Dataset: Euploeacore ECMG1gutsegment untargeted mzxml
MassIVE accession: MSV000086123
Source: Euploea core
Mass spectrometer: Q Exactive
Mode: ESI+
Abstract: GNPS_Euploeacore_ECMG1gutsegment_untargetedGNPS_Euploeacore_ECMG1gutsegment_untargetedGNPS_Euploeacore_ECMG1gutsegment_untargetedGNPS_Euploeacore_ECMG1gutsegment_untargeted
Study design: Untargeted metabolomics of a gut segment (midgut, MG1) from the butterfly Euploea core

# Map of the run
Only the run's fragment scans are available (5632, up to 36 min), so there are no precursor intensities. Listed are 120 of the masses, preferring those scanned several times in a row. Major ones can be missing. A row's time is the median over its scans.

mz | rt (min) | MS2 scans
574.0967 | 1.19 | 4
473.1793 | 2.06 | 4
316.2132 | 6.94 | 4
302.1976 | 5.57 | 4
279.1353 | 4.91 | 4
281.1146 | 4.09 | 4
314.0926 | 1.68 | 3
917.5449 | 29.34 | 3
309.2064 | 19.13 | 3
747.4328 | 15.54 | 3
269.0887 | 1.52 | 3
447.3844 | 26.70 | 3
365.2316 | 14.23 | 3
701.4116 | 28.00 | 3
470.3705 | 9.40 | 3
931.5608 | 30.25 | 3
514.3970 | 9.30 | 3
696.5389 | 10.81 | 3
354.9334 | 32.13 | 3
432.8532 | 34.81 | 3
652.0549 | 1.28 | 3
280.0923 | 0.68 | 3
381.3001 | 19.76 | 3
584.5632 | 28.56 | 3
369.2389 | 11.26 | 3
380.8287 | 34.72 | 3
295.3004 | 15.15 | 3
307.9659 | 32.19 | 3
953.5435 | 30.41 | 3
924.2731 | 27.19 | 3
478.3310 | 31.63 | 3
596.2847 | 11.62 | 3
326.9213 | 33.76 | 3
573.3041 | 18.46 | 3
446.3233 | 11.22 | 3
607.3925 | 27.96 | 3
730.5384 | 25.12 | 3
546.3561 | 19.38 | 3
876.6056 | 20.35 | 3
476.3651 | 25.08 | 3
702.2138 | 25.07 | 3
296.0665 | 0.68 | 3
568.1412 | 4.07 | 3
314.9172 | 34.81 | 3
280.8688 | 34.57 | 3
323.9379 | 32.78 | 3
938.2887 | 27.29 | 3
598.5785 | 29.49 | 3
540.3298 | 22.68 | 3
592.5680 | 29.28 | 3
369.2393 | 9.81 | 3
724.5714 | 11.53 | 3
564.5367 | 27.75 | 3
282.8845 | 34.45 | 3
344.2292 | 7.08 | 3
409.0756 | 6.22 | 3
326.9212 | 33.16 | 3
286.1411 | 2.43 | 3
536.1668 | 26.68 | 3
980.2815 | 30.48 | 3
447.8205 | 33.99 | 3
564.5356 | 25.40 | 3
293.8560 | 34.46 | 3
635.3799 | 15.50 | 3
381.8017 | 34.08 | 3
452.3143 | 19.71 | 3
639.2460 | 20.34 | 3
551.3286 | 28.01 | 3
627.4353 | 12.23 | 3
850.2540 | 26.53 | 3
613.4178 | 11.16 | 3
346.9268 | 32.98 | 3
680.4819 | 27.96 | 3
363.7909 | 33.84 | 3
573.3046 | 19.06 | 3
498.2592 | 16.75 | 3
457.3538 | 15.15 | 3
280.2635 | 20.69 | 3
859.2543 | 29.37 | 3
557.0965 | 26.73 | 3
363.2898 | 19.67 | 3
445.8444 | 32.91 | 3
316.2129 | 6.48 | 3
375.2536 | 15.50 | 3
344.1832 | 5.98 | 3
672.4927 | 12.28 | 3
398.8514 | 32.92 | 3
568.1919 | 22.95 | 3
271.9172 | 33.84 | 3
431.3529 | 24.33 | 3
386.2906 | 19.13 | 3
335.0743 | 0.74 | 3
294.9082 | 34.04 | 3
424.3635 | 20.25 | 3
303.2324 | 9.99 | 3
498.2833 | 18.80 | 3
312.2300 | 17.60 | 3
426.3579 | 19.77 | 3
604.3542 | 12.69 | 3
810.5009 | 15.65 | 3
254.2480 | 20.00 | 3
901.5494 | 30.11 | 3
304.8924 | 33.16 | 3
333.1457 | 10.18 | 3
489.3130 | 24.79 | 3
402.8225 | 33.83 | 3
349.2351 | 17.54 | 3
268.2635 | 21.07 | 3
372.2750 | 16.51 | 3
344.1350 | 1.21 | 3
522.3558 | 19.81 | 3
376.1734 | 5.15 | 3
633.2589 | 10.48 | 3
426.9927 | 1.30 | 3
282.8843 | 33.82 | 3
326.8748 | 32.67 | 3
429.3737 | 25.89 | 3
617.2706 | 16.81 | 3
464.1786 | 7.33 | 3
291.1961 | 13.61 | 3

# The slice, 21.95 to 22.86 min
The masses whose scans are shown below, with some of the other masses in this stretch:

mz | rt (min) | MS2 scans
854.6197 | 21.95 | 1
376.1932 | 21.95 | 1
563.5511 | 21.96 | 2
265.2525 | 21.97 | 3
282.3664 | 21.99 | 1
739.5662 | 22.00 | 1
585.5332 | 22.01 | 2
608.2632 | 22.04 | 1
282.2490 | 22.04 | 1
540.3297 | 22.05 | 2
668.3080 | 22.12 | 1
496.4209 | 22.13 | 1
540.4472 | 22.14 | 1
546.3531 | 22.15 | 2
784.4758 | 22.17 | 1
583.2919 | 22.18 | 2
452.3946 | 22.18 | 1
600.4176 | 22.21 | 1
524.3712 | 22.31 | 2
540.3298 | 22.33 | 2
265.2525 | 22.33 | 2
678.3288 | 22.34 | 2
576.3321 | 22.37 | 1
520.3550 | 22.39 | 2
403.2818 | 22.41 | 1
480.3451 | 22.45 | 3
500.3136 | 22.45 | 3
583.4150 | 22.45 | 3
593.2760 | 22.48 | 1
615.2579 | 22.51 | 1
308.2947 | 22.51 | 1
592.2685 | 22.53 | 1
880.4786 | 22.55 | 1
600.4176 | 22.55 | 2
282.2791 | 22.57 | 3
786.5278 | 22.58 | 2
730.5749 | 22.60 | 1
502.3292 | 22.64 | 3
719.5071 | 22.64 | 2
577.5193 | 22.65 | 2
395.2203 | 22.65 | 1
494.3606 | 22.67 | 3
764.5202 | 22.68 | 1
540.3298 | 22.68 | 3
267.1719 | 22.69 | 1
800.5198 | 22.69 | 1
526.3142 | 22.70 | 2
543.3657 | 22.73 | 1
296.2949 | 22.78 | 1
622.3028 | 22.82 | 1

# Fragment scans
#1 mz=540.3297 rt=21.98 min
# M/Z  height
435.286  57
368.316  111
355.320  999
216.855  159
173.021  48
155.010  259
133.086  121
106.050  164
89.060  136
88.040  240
Fragment formulas: 355.320 C22H43O3+, 155.010 C3H8O5P+. A weak lead: LPS 19:0, C25H50NO9P, [M+H]+.

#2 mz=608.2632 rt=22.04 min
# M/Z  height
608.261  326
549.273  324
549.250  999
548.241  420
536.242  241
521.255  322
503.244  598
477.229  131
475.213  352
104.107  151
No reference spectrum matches. No formula scored well. Neutral losses: C2H4O2 to 548.241. Small ions: 104.107 C5H14NO+. Often a marker: 104.107 (choline); isomers are possible.

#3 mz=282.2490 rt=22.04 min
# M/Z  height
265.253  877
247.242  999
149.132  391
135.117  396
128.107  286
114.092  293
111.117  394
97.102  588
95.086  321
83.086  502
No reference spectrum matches. No formula scored well.

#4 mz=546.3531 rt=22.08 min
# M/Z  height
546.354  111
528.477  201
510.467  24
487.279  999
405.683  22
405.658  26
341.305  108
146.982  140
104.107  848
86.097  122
Fragment formulas: 487.279 C23H45NaO7P+, 104.107 C5H14NO+. LPC 18:0, C26H54NO7P, [M+Na]+ (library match). The spectrum gives chain length, not branching or attachment site.

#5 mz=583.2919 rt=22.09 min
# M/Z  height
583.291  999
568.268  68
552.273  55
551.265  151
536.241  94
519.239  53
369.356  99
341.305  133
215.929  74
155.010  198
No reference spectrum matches. No formula scored well. Neutral losses: CH4O to 551.265.

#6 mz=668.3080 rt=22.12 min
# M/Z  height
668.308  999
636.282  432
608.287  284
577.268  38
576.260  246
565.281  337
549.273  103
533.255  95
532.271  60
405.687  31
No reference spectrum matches. Formula candidates: C36H46NO11+, score 0.42. Neutral losses: CH4O to 636.282, C2H4O2 to 608.287.

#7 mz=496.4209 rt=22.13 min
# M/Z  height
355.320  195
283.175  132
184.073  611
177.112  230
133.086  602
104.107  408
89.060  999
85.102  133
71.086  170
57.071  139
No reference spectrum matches. No formula scored well. Small ions: 104.107 C5H14NO+, 89.060 C4H9O2+, 85.102 C6H13+, 71.086 C5H11+, 57.071 C4H9+. Often a marker: 104.107 (choline), 89.060 (polyethylene glycol unit); isomers are possible.

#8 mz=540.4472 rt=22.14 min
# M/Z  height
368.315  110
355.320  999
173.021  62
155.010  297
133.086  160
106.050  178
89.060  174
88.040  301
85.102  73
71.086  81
Ion formula probably C28H62NO8+. Much of the strong signal is not assigned to this ion.

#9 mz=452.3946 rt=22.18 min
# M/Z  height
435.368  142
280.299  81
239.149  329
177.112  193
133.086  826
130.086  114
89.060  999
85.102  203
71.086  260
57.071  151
Peaks explained: 239.149 C10H23O6+, 71.086 C5H11+. [M+NH4]+ of C24H50O6; a weak lead is CCCCCCCCCCCCCCOCCOCCOCCOCCOCCO or something close to it.

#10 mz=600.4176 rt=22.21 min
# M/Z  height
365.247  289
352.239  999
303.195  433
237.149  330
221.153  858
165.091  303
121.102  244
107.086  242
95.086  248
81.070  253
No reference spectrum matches. Formula candidates: C36H59NO4P+, score 0.21. Small ions: 121.102 C9H13+, 107.086 C8H11+, 95.086 C7H11+, 81.070 C6H9+.

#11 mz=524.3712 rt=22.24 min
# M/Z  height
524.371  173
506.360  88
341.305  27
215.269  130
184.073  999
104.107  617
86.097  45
Fragments: 506.360 C26H53NO6P+, 184.073 C5H15NO4P+, 104.107 C5H14NO+, 86.097 C5H12N+. LPC 18:0, C26H54NO7P, [M+H]+; lysophosphatidylcholine by its class-specific fragments. Branching and the place of the chain on the backbone are not determined.

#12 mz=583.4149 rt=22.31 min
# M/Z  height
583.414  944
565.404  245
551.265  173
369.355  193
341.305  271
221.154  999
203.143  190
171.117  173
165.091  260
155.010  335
Peaks explained: 565.404 C40H53O2+, 341.305 C21H41O3+, 221.154 C14H21O2+, 203.143 C14H19O+, 171.117 C13H15+, 165.091 C10H13O2+. C40H55O3+; most likely C40H54O3 as [M+H]+. No structure assigned. Class: Prenol lipids.

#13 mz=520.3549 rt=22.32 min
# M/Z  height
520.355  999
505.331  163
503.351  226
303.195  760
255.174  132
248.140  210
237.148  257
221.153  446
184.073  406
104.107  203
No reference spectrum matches. Formula candidates: C30H51NO4P+, score 0.85. Small ions: 104.107 C5H14NO+. Often a marker: 104.107 (choline); isomers are possible.

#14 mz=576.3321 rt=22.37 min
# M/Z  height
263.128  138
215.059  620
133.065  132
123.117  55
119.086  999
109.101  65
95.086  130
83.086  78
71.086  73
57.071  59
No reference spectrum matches. No formula scored well. Small ions: 119.086 C9H11+, 109.101 C8H13+, 95.086 C7H11+, 83.086 C6H11+, 71.086 C5H11+.

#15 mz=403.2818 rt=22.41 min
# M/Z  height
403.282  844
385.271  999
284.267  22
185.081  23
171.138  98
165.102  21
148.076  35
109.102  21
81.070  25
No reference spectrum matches. Formula candidates: C20H39N2O6+, score 0.64; C23H40NaO4+, score 0.19. The first would be C20H38N2O6 as [M+H]+. Neutral losses: H2O to 385.271.

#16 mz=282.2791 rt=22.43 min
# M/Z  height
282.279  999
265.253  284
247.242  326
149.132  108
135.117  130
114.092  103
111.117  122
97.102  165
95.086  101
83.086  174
Assigned product ions: 265.253 C18H33O+, 247.242 C18H31+. A weak lead: FA 18:1 amide, C18H35NO, [M+H]+.

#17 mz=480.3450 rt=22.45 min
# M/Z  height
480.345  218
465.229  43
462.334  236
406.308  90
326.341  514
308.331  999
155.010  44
Fragment formulas: 462.334 C24H49NO5P+, 326.341 C21H44NO+, 308.331 C21H42N+. Probably LPE O-19:1, C24H50NO6P, as [M+H]+.

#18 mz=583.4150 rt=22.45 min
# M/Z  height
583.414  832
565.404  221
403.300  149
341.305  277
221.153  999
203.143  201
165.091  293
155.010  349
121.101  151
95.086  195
Fragment formulas: 565.404 C40H53O2+, 341.305 C21H41O3+, 221.153 C14H21O2+, 203.143 C14H19O+, 165.091 C10H13O2+, 95.086 C7H11+. C40H55O3+; most likely C40H54O3 as [M+H]+. No structure assigned.

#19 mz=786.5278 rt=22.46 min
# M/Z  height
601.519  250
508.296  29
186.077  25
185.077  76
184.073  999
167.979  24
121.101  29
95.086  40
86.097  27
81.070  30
Peaks explained: 601.519 C39H69O4+, 184.073 C5H15NO4P+, 95.086 C7H11+. C42H77NO10P+; most likely C42H76NO10P as [M+H]+. No structure assigned.

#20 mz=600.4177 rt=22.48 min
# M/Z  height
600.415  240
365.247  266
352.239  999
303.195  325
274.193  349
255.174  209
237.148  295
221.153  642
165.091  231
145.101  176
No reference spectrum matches. Formula candidates: C36H59NO4P+, score 0.21. Small ions: 145.101 C11H13+.

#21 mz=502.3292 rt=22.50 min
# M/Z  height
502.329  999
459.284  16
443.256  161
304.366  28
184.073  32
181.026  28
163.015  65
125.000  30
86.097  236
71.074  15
Peaks explained: 443.256 C23H40O6P+, 184.073 C5H15NO4P+, 163.015 C5H8O4P+, 86.097 C5H12N+. Ion formula probably C26H49NO6P+.

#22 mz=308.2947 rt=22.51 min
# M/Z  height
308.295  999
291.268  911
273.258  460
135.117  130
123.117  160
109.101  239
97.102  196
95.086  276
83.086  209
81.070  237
Assigned product ions: 291.268 C20H35O+, 273.258 C20H33+, 109.101 C8H13+, 95.086 C7H11+, 83.086 C6H11+, 81.070 C6H9+. A weak lead: FA 20:2 amide, C20H37NO, [M+H]+.

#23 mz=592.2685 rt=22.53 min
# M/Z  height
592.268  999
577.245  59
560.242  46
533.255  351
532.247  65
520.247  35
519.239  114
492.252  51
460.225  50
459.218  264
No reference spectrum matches. No formula scored well. Neutral losses: CH4O to 560.242, C2H4O2 to 532.247, C5H8O4 to 460.225.

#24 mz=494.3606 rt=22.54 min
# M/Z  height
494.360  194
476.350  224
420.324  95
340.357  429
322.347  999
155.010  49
Assigned ions: 340.357 C22H46NO+, 322.347 C22H44N+. Lipid LPE O-20:1 (C25H52NO6P, [M+H]+); chains and positions are not fixed.

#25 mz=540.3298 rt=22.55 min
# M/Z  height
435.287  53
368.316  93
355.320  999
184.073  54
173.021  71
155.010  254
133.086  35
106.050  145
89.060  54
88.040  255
Assigned ions: 355.320 C22H43O3+, 155.010 C3H8O5P+, 88.040 C3H6NO2+. A weak lead: LPS 19:0, C25H50NO9P, [M+H]+.

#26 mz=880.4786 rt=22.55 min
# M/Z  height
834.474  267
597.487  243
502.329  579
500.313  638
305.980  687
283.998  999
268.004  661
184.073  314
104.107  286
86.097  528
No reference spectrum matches. No formula scored well. Neutral losses: CH2O2 to 834.474. Small ions: 104.107 C5H14NO+, 86.097 C5H12N+. Often a marker: 104.107 (choline); isomers are possible.

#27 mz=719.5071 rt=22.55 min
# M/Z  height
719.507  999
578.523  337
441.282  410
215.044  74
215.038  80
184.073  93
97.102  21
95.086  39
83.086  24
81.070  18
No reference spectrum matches. No formula scored well. Small ions: 97.102 C7H13+, 95.086 C7H11+, 83.086 C6H11+.

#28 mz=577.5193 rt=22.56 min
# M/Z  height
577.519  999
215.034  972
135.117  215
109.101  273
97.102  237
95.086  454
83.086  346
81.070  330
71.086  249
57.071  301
Fragments: 95.086 C7H11+, 83.086 C6H11+, 81.070 C6H9+, 57.071 C4H9+. Ion formula C37H69O4+; adduct and structure open.

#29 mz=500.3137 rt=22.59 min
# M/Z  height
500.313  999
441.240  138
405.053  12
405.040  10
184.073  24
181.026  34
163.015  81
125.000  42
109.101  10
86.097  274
A weak lead: LPC 18:3, C26H48NO7P, [M+H-H2O]+.

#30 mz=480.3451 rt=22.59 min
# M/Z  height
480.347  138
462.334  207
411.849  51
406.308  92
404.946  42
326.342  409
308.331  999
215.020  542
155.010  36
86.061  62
Assigned product ions: 462.334 C24H49NO5P+, 406.308 C21H45NO4P+, 326.342 C21H44NO+, 308.331 C21H42N+. Probably LPE O-19:1, C24H50NO6P, as [M+H]+.

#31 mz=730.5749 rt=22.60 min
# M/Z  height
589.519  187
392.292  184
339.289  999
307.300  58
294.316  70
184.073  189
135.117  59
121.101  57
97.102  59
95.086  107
Fragment formulas: 589.519 C38H69O4+, 392.292 C20H43NO4P+, 339.289 C21H39O3+, 184.073 C5H15NO4P+. Ion formula C41H81NO7P+; adduct and structure open.

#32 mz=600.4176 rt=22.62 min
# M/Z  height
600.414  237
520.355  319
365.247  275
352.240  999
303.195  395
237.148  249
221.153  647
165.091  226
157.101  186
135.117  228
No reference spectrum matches. Formula candidates: C36H59NO4P+, score 0.23. Small ions: 157.101 C12H13+, 135.117 C10H15+.

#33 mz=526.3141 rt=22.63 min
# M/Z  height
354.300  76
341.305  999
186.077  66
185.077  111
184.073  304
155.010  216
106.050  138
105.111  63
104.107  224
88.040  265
C24H49NO9P+; most likely C24H48NO9P as [M+H]+. No structure assigned. A better scan would help confirm this.

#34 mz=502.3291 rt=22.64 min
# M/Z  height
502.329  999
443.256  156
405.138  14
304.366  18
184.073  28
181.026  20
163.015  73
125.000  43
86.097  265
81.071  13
Peaks explained: 443.256 C23H40O6P+, 163.015 C5H8O4P+, 125.000 C2H6O4P+, 86.097 C5H12N+. Ion formula probably C26H49NO6P+. Class: Glycerophospholipids.

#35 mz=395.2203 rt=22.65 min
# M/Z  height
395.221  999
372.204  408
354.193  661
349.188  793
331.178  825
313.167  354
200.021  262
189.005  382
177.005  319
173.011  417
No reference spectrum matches. No formula scored well.

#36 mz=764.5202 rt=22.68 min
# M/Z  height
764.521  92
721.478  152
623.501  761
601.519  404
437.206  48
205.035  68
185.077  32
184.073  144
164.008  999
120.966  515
Assigned product ions: 721.478 C39H71NaO8P+, 164.008 C2H8NNaO4P+. Ion formula C41H76NNaO8P+; adduct and structure open. Class: Glycerophospholipids.

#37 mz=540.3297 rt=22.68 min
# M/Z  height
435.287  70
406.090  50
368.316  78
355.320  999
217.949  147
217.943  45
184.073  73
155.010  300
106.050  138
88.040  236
Assigned ions: 368.316 C22H42NO3+, 355.320 C22H43O3+, 184.073 C5H15NO4P+, 155.010 C3H8O5P+, 106.050 C3H8NO3+, 88.040 C3H6NO2+. A weak lead: LPS 19:0, C25H50NO9P, [M+H]+.

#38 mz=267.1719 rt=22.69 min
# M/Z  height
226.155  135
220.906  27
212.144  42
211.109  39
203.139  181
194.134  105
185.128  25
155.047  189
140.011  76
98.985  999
Fragments: 155.047 C4H12O4P+, 98.985 H4O4P+. [M+H]+ of C12H27O4P; a weak lead is Tributyl phosphate, CCCCOP(=O)(OCCCC)OCCCC or something close to it.
Structure candidates for C12H27O4P [M+H]+, most likely first: Tributyl phosphate, CCCCOP(=O)(OCCCC)OCCCC: 0.29; Triisobutyl phosphate, CC(C)COP(=O)(OCC(C)C)OCC(C)C: 0.09; something else: 0.62

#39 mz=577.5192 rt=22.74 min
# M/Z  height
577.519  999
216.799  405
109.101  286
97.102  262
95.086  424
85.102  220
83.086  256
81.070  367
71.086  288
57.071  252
Peaks explained: 95.086 C7H11+, 81.070 C6H9+, 71.086 C5H11+. Ion formula probably C37H69O4+.

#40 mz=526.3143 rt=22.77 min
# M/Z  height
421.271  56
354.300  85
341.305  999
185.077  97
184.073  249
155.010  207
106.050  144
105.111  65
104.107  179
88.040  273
A weak lead: LPS 18:0, C24H48NO9P, [M+H]+.

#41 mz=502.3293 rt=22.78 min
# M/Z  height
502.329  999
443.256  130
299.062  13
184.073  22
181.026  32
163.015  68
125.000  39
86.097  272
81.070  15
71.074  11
Ion formula probably C26H49NO6P+.

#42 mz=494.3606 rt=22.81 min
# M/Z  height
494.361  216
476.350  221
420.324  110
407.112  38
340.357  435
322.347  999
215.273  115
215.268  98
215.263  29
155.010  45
Fragment formulas: 476.350 C25H51NO5P+, 420.324 C22H47NO4P+, 340.357 C22H46NO+, 322.347 C22H44N+, 155.010 C3H8O5P+. Probably LPE O-20:1, C25H52NO6P, as [M+H]+.

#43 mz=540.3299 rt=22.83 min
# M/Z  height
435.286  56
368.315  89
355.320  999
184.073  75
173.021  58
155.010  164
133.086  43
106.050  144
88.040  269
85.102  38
A weak lead: LPS 19:0, C25H50NO9P, [M+H]+.

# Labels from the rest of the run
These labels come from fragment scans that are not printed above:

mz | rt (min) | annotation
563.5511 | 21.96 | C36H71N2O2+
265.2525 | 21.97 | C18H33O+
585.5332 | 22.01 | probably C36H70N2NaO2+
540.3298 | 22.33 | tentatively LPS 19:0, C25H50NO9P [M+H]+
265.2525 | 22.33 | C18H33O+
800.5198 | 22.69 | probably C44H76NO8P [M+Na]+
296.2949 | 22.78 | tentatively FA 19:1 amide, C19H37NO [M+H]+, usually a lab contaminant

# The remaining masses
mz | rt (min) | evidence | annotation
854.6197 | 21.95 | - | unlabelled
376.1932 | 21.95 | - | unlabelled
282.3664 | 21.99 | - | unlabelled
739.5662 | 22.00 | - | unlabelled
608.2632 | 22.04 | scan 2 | unlabelled
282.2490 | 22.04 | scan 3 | unlabelled
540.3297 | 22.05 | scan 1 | tentatively LPS 19:0, C25H50NO9P [M+H]+
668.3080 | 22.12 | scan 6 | unlabelled
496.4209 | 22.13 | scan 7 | unlabelled
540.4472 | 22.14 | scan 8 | tentatively C28H62NO8+ (the spectrum may be mixed)
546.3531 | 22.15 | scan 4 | putatively LPC 18:0, C26H54NO7P [M+Na]+
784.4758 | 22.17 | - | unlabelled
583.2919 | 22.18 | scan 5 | unlabelled
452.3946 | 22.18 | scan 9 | tentatively CCCCCCCCCCCCCCOCCOCCOCCOCCOCCO or an isomer, C24H50O6 [M+NH4]+, usually a lab contaminant
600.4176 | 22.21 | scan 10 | unlabelled
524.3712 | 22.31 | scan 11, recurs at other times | LPC 18:0, C26H54NO7P [M+H]+ (perhaps background, or a peak's tail)
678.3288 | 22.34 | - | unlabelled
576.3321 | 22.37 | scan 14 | unlabelled
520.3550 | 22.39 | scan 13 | unlabelled
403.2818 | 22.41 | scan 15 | unlabelled
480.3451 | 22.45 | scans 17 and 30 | likely LPE O-19:1, C24H50NO6P [M+H]+
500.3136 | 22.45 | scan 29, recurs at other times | tentatively LPC 18:3, C26H48NO7P [M+H-H2O]+ (perhaps background, or a peak's tail)
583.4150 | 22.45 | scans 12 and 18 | probably C40H54O3 [M+H]+
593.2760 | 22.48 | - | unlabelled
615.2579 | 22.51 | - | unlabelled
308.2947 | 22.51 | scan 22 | tentatively FA 20:2 amide, C20H37NO [M+H]+
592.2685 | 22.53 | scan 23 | unlabelled
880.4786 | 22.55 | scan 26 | unlabelled
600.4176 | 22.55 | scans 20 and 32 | unlabelled
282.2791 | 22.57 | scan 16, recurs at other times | tentatively FA 18:1 amide, C18H35NO [M+H]+, usually a lab contaminant (perhaps background, or a peak's tail)
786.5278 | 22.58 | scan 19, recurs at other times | probably C42H76NO10P [M+H]+ (perhaps background, or a peak's tail)
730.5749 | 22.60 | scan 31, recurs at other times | C41H81NO7P+ (perhaps background, or a peak's tail)
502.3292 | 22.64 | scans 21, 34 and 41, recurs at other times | tentatively C26H49NO6P+ (perhaps background, or a peak's tail)
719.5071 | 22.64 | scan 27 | unlabelled
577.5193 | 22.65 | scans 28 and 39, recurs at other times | C37H69O4+ (perhaps background, or a peak's tail)
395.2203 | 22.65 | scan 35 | unlabelled
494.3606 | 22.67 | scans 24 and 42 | LPE O-20:1, C25H52NO6P [M+H]+
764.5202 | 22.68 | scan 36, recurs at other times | C41H76NNaO8P+ (perhaps background, or a peak's tail)
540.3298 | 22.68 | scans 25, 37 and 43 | tentatively LPS 19:0, C25H50NO9P [M+H]+
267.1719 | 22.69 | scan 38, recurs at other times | tentatively Tributyl phosphate or an isomer, C12H27O4P [M+H]+, usually a lab contaminant (perhaps background, or a peak's tail)
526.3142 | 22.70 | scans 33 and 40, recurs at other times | tentatively LPS 18:0, C24H48NO9P [M+H]+ (perhaps background, or a peak's tail)
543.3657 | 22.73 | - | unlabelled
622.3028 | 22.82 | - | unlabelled